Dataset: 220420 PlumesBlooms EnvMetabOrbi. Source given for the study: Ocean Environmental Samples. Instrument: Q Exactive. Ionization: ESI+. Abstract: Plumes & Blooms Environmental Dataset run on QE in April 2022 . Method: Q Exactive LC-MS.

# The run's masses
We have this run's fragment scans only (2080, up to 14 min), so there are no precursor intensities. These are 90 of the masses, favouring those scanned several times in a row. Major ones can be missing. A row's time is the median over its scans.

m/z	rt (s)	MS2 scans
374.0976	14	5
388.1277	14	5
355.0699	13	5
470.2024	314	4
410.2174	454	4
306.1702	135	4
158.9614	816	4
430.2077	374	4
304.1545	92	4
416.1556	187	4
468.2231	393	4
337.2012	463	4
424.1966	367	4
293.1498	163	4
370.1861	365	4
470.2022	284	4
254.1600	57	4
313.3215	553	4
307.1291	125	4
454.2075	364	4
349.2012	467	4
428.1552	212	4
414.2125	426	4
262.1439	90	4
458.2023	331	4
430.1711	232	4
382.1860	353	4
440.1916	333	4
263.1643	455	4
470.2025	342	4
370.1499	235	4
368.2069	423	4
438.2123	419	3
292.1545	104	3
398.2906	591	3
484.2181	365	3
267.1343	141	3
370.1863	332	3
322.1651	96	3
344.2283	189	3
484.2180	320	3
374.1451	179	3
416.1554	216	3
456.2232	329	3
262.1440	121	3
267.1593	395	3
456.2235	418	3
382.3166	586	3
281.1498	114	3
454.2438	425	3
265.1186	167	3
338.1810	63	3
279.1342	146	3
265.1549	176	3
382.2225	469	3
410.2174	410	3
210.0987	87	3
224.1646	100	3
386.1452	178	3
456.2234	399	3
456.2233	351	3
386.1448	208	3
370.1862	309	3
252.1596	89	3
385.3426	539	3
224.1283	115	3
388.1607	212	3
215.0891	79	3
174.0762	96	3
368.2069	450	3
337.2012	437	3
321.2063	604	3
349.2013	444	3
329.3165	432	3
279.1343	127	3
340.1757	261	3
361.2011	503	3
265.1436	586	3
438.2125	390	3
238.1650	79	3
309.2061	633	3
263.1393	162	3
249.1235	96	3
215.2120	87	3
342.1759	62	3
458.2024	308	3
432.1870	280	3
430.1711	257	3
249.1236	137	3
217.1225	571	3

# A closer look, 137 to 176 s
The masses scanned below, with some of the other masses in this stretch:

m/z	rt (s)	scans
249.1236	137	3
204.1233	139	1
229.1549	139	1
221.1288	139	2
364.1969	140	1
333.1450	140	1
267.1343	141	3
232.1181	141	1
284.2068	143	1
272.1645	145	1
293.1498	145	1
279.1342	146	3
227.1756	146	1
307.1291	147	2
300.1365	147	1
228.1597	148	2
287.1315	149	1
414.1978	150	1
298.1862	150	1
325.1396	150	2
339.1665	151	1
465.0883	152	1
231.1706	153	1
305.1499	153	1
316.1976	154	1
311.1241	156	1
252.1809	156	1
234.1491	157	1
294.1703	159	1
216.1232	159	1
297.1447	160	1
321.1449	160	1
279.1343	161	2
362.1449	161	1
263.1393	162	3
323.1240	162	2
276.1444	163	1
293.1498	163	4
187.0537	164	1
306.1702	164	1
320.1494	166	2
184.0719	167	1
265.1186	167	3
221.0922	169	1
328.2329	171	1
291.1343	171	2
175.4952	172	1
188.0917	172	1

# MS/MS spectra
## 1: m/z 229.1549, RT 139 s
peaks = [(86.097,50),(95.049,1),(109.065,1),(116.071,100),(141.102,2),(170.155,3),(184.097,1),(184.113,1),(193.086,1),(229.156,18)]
C11H21N2O3+; most likely C11H20N2O3 as [M+H]+. No structure assigned. Likely class: Carboxylic acids and derivatives.
Peaks:
- 86.097 C5H12N+
- 116.071 C5H10NO2+
- 229.156 precursor
Candidates for C11H20N2O3 [M+H]+, with the chance of each:
- 13% Leucylproline, CC(C)CC(N)C(=O)N1CCCC1C(=O)O
- 11% H-Ile-Pro-OH, CCC(C)C(N)C(=O)N1CCCC1C(=O)O
- 76% something else

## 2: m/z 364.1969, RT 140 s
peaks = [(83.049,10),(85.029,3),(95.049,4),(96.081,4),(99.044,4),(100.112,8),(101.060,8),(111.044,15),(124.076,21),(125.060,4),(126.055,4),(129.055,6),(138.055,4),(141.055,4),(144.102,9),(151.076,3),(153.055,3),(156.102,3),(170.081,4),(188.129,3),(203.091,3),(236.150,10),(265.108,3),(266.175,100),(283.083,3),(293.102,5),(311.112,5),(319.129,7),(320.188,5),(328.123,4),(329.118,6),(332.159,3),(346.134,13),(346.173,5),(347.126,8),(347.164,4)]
Formula candidates: C16H30NO8+, score 0.38. Small ions: 144.102 C7H14NO2+, 129.055 C6H9O3+, 124.076 C7H10NO+, 111.044 C6H7O2+, 101.060 C5H9O2+, 100.112 C6H14N+, 83.049 C5H7O+.

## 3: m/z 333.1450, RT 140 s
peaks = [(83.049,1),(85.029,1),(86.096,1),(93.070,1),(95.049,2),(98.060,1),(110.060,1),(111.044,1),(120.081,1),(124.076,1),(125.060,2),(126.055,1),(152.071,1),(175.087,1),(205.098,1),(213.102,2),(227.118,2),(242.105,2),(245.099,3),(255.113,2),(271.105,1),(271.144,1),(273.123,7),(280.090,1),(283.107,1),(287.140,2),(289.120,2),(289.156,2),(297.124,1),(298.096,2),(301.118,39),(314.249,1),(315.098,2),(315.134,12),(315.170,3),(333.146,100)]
C17H21N2O5+; most likely C17H20N2O5 as [M+H]+. No structure assigned.
Peaks:
- 95.049 C6H7O+
- 125.060 C7H9O2+
- 213.102 C13H13N2O+
- 227.118 C14H15N2O+
- 255.113 C15H15N2O2+ (loss of C2H6O3)
- 273.123 C15H17N2O3+ (loss of C2H4O2)
- 287.140 C16H19N2O3+ (loss of CH2O2)
- 289.156 C16H21N2O3+ (loss of CO2)
- 301.118 C16H17N2O4+ (loss of CH4O)
- 315.134 C17H19N2O4+ (loss of H2O)
- 333.146 precursor

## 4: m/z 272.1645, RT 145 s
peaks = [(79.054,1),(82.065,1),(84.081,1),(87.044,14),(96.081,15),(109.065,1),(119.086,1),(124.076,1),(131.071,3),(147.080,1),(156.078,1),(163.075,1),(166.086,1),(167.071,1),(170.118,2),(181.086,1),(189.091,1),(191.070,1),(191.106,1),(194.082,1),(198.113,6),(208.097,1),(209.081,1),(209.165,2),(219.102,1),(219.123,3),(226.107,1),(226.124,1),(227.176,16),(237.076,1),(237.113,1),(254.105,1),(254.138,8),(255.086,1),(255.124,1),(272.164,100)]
Ion formula probably C17H22NO2+.

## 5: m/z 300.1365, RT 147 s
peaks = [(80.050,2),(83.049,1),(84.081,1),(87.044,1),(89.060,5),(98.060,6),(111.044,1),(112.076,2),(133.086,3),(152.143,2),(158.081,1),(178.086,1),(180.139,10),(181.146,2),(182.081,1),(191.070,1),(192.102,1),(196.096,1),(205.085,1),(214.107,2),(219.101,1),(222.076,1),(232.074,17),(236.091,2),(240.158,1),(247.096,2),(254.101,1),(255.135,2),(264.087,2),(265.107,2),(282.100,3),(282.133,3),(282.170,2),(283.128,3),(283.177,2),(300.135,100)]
Formula candidates: C14H23NO4P+, score 0.19. Neutral losses: C5H8 to 232.074. Small ions: 152.143 C10H18N+, 133.086 C6H13O3+, 112.076 C6H10NO+, 111.044 C6H7O2+, 98.060 C5H8NO+, 89.060 C4H9O2+, 87.044 C4H7O2+, 84.081 C5H10N+, 83.049 C5H7O+, 80.050 C5H6N+. Often a marker: 133.086 (polyethylene glycol unit), 89.060 (polyethylene glycol unit); isomers are possible.

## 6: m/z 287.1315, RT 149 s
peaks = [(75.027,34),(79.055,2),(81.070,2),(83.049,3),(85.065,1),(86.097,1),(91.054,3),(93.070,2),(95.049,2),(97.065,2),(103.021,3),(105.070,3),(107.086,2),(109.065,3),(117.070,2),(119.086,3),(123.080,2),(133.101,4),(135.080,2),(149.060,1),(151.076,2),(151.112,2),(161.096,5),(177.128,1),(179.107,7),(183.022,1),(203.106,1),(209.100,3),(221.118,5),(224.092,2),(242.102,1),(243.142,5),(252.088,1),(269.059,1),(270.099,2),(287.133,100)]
Ion formula probably C14H23O4S+.
Peaks:
- 75.027 C3H7S+
- 79.055 C6H7+
- 81.070 C6H9+
- 83.049 C5H7O+
- 85.065 C5H9O+
- 91.054 C7H7+
- 93.070 C7H9+
- 95.049 C6H7O+
- 97.065 C6H9O+
- 103.021 C4H7OS+
- 105.070 C8H9+
- 107.086 C8H11+
- 109.065 C7H9O+
- 117.070 C9H9+
- 119.086 C9H11+
- 123.080 C8H11O+
- 133.101 C10H13+
- 135.080 C9H11O+
- 151.076 C9H11O2+
- 151.112 C10H15O+
- 161.096 C11H13O+
- 179.107 C11H15O2+
- 203.106 C13H15O2+
- 209.100 C12H17OS+ (loss of C2H6O3)
- 221.118 C13H17O3+
- 243.142 C13H23O2S+ (loss of CO2)
- 287.133 precursor

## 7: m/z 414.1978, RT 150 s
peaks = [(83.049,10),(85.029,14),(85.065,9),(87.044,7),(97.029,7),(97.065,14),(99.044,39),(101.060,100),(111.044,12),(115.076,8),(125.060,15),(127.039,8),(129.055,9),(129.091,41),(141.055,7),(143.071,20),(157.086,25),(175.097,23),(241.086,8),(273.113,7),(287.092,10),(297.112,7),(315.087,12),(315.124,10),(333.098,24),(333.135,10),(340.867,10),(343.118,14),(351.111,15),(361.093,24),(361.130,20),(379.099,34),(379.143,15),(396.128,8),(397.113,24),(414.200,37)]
Ion formula probably C16H32NO11+.
Peaks:
- 83.049 C5H7O+
- 85.029 C4H5O2+
- 85.065 C5H9O+
- 87.044 C4H7O2+
- 97.029 C5H5O2+
- 97.065 C6H9O+
- 99.044 C5H7O2+
- 101.060 C5H9O2+
- 111.044 C6H7O2+
- 115.076 C6H11O2+
- 125.060 C7H9O2+
- 127.039 C6H7O3+
- 129.055 C6H9O3+
- 129.091 C7H13O2+
- 141.055 C7H9O3+
- 143.071 C7H11O3+
- 157.086 C8H13O3+
- 175.097 C8H15O4+
- 414.200 precursor

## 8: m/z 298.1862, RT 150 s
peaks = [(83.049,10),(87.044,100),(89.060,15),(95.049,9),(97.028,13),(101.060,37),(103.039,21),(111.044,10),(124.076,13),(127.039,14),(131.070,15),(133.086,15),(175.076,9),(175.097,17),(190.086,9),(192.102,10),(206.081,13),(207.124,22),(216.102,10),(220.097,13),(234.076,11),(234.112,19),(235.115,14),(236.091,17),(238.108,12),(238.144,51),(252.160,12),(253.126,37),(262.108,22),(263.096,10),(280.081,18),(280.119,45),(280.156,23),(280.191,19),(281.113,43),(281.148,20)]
C12H28NO7+; most likely C12H24O7 as [M+NH4]+. No structure assigned.

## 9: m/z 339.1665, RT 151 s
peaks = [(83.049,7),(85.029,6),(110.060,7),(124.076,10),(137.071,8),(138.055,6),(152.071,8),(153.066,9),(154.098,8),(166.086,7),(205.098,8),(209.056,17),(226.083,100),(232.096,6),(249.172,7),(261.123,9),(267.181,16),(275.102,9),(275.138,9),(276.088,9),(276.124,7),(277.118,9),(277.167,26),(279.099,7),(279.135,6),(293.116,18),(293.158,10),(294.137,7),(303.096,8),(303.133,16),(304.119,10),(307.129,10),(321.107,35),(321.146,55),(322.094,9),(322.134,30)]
Small ions: 166.086 C9H12NO2+, 154.098 C7H12N3O+, 153.066 C7H9N2O2+, 152.071 C8H10NO2+, 138.055 C7H8NO2+, 137.071 C7H9N2O+, 124.076 C7H10NO+, 110.060 C6H8NO+, 85.029 C4H5O2+, 83.049 C5H7O+.

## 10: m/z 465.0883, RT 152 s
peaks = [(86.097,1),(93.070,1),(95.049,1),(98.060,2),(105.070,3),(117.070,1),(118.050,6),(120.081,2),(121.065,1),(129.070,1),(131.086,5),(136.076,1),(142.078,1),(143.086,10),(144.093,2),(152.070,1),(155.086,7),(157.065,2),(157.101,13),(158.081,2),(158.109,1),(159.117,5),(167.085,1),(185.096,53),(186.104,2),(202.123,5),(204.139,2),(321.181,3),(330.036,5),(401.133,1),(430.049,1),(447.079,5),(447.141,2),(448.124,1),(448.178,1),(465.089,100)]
Neutral losses: H2O to 447.079. Small ions: 159.117 C12H15+, 157.101 C12H13+, 155.086 C12H11+, 143.086 C11H11+, 131.086 C10H11+, 118.050 C4H8NO3+, 105.070 C8H9+.

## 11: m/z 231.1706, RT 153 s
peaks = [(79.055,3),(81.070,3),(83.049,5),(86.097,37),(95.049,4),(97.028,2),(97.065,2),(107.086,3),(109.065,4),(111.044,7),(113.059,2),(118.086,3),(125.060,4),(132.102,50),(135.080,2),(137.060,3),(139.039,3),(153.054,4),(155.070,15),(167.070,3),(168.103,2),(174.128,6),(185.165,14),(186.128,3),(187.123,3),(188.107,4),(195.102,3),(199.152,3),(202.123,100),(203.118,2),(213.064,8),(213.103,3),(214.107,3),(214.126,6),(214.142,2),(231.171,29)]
C11H23N2O3+; most likely C11H22N2O3 as [M+H]+. No structure assigned.

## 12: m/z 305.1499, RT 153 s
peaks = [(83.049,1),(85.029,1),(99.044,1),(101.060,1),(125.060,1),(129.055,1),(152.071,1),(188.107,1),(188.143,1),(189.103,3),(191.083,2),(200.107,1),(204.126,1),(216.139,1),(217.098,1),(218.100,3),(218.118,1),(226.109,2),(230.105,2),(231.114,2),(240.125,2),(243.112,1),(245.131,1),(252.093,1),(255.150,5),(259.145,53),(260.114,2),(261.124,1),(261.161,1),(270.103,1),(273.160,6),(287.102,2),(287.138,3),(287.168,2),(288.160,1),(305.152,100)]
Ion formula C16H21N2O4+; adduct and structure open.
Peaks:
- 189.103 C11H13N2O+
- 259.145 C15H19N2O2+ (loss of CH2O2)
- 287.138 C16H19N2O3+ (loss of H2O)
- 305.152 precursor
Candidates for C16H20N2O4 [M+H]+, with the chance of each:
- 6% O=C1CC2OCC=C3CN4CCC5(C(=O)O)C(N1)C2C3CC45
- 5% CCC1=C(C=C2NC(=O)C(CCC(=O)O)=C2C)NC(=O)C1C
- 4% CCC1C(=O)NC(C=C2NC(=O)C(CCC(=O)O)=C2C)=C1C
- 85% something else

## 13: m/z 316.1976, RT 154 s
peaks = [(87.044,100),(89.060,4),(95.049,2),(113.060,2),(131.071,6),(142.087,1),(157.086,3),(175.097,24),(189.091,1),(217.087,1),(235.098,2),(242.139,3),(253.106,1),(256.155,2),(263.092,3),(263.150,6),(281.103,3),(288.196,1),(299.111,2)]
Ion formula probably C12H30NO8+.
Peaks:
- 87.044 C4H7O2+
- 131.071 C6H11O3+
- 263.150 C12H23O6+ (loss of 2 H2O + NH3)

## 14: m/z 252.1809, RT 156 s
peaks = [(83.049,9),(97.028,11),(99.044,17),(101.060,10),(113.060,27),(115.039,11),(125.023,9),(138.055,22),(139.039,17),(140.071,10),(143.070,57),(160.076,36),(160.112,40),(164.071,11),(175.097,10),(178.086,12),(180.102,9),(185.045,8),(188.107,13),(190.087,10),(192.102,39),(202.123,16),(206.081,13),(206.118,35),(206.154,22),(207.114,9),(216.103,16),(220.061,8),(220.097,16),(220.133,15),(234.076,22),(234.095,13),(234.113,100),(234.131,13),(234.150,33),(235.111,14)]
Unknown.

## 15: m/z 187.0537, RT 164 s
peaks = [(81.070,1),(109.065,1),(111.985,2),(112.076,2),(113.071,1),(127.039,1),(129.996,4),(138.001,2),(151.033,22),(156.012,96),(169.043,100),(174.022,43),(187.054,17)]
C7H11N2O2S+; most likely C7H10N2O2S as [M+H]+. No structure assigned. Likely class: Azoles.
Peaks:
- 129.996 C4H4NO2S+ (loss of C3H7N)
- 151.033 C7H7N2S+ (loss of 2 H2O)
- 156.012 C6H6NO2S+ (loss of CH5N)
- 169.043 C7H9N2OS+ (loss of H2O)
- 187.054 precursor
Candidates for C7H10N2O2S [M+H]+, with the chance of each:
- 47% 2-(1-hydroxyethyl)-N-methyl-1,3-thiazole-4-carboxamide, CNC(=O)c1csc(C(C)O)n1
- 53% something else

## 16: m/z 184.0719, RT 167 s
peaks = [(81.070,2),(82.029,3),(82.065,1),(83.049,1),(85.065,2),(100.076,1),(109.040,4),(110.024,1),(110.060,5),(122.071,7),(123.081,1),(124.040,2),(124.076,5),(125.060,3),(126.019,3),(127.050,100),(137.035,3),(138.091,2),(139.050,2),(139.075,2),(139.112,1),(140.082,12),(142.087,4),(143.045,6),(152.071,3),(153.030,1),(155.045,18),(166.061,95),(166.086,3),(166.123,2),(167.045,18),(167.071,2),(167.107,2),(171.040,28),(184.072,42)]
C7H10N3O3+; most likely C7H9N3O3 as [M+H]+. No structure assigned.
Peaks:
- 110.060 C6H8NO+ (loss of CH2N2O2)
- 122.071 C6H8N3+ (loss of CH2O3)
- 127.050 C5H7N2O2+ (loss of C2H3NO)
- 140.082 C6H10N3O+ (loss of CO2)
- 143.045 C5H7N2O3+ (loss of C2H3N)
- 155.045 C6H7N2O3+ (loss of CH3N)
- 166.061 C7H8N3O2+ (loss of H2O)
- 167.045 C7H7N2O3+ (loss of NH3)
- 184.072 precursor

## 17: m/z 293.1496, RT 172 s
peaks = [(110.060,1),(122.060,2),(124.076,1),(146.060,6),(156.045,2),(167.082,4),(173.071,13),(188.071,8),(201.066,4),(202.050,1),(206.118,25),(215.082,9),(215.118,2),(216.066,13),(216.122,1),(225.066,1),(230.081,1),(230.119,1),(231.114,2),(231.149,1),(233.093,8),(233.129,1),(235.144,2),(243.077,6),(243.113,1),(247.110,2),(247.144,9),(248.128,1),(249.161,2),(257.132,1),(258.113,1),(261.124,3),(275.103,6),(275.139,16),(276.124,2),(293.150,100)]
C15H21N2O4+; most likely C15H20N2O4 as [M+H]+. No structure assigned. This scan alone may not settle the call.
Peaks:
- 110.060 C6H8NO+
- 122.060 C7H8NO+
- 124.076 C7H10NO+
- 146.060 C9H8NO+
- 156.045 C10H6NO+
- 167.082 C8H11N2O2+
- 173.071 C10H9N2O+
- 188.071 C11H10NO2+
- 206.118 C12H16NO2+ (loss of C3H5NO2)
- 215.082 C12H11N2O2+
- 215.118 C13H15N2O+ (loss of C2H6O3)
- 216.066 C12H10NO3+
- 230.081 C13H12NO3+
- 230.119 C14H16NO2+ (loss of CH5NO2)
- 231.149 C14H19N2O+ (loss of CH2O3)
- 233.093 C12H13N2O3+ (loss of C3H8O)
- 233.129 C13H17N2O2+ (loss of C2H4O2)
- 235.144 C13H19N2O2+ (loss of C2H2O2)
- 243.113 C14H15N2O2+
- 247.144 C14H19N2O2+ (loss of CH2O2)
- 248.128 C14H18NO3+ (loss of CH3NO)
- 249.161 C14H21N2O2+ (loss of CO2)
- 258.113 C15H16NO3+ (loss of H2O + NH3)
- 261.124 C14H17N2O3+ (loss of CH4O)
- 275.139 C15H19N2O3+ (loss of H2O)
- 276.124 C15H18NO4+ (loss of NH3)
- 293.150 precursor

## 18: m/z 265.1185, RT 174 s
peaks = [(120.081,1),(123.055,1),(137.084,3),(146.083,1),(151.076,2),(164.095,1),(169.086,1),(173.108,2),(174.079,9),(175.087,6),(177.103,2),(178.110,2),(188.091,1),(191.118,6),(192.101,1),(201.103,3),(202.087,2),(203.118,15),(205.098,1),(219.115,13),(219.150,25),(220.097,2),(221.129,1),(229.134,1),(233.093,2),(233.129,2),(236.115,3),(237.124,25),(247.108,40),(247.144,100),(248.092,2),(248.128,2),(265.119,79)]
Ion formula C13H17N2O4+; adduct and structure open.

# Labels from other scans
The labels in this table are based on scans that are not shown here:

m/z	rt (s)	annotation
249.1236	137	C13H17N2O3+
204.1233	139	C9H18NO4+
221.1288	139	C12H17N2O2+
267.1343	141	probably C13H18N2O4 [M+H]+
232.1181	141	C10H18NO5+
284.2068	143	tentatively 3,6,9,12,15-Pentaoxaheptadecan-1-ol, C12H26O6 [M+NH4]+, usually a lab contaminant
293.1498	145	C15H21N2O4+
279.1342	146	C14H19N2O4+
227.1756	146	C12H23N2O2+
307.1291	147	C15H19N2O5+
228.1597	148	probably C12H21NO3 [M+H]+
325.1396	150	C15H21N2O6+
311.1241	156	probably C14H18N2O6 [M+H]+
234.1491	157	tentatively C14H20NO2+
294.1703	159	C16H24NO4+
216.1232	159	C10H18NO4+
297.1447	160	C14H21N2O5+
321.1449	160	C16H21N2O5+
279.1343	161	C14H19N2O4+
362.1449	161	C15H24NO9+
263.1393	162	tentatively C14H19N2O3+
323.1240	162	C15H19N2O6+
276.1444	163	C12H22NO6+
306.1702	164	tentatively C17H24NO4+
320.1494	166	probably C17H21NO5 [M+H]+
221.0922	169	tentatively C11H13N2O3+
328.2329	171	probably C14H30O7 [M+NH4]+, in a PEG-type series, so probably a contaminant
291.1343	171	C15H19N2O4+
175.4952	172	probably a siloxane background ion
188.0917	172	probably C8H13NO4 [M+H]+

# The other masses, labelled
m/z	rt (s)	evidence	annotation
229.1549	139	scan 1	probably C11H20N2O3 [M+H]+
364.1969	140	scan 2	unlabelled
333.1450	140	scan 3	probably C17H20N2O5 [M+H]+
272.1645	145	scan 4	tentatively C17H22NO2+
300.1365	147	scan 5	unlabelled
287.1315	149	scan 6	tentatively C14H23O4S+
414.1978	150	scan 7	tentatively C16H32NO11+
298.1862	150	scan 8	probably C12H24O7 [M+NH4]+
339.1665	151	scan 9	unlabelled
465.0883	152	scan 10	unlabelled
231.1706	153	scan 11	probably C11H22N2O3 [M+H]+
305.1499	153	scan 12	C16H21N2O4+
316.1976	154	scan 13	tentatively C12H30NO8+
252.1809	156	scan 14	unlabelled
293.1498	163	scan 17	probably C15H20N2O4 [M+H]+
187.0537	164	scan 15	probably C7H10N2O2S [M+H]+
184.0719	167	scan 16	probably C7H9N3O3 [M+H]+
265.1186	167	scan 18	probably C13H17N2O4+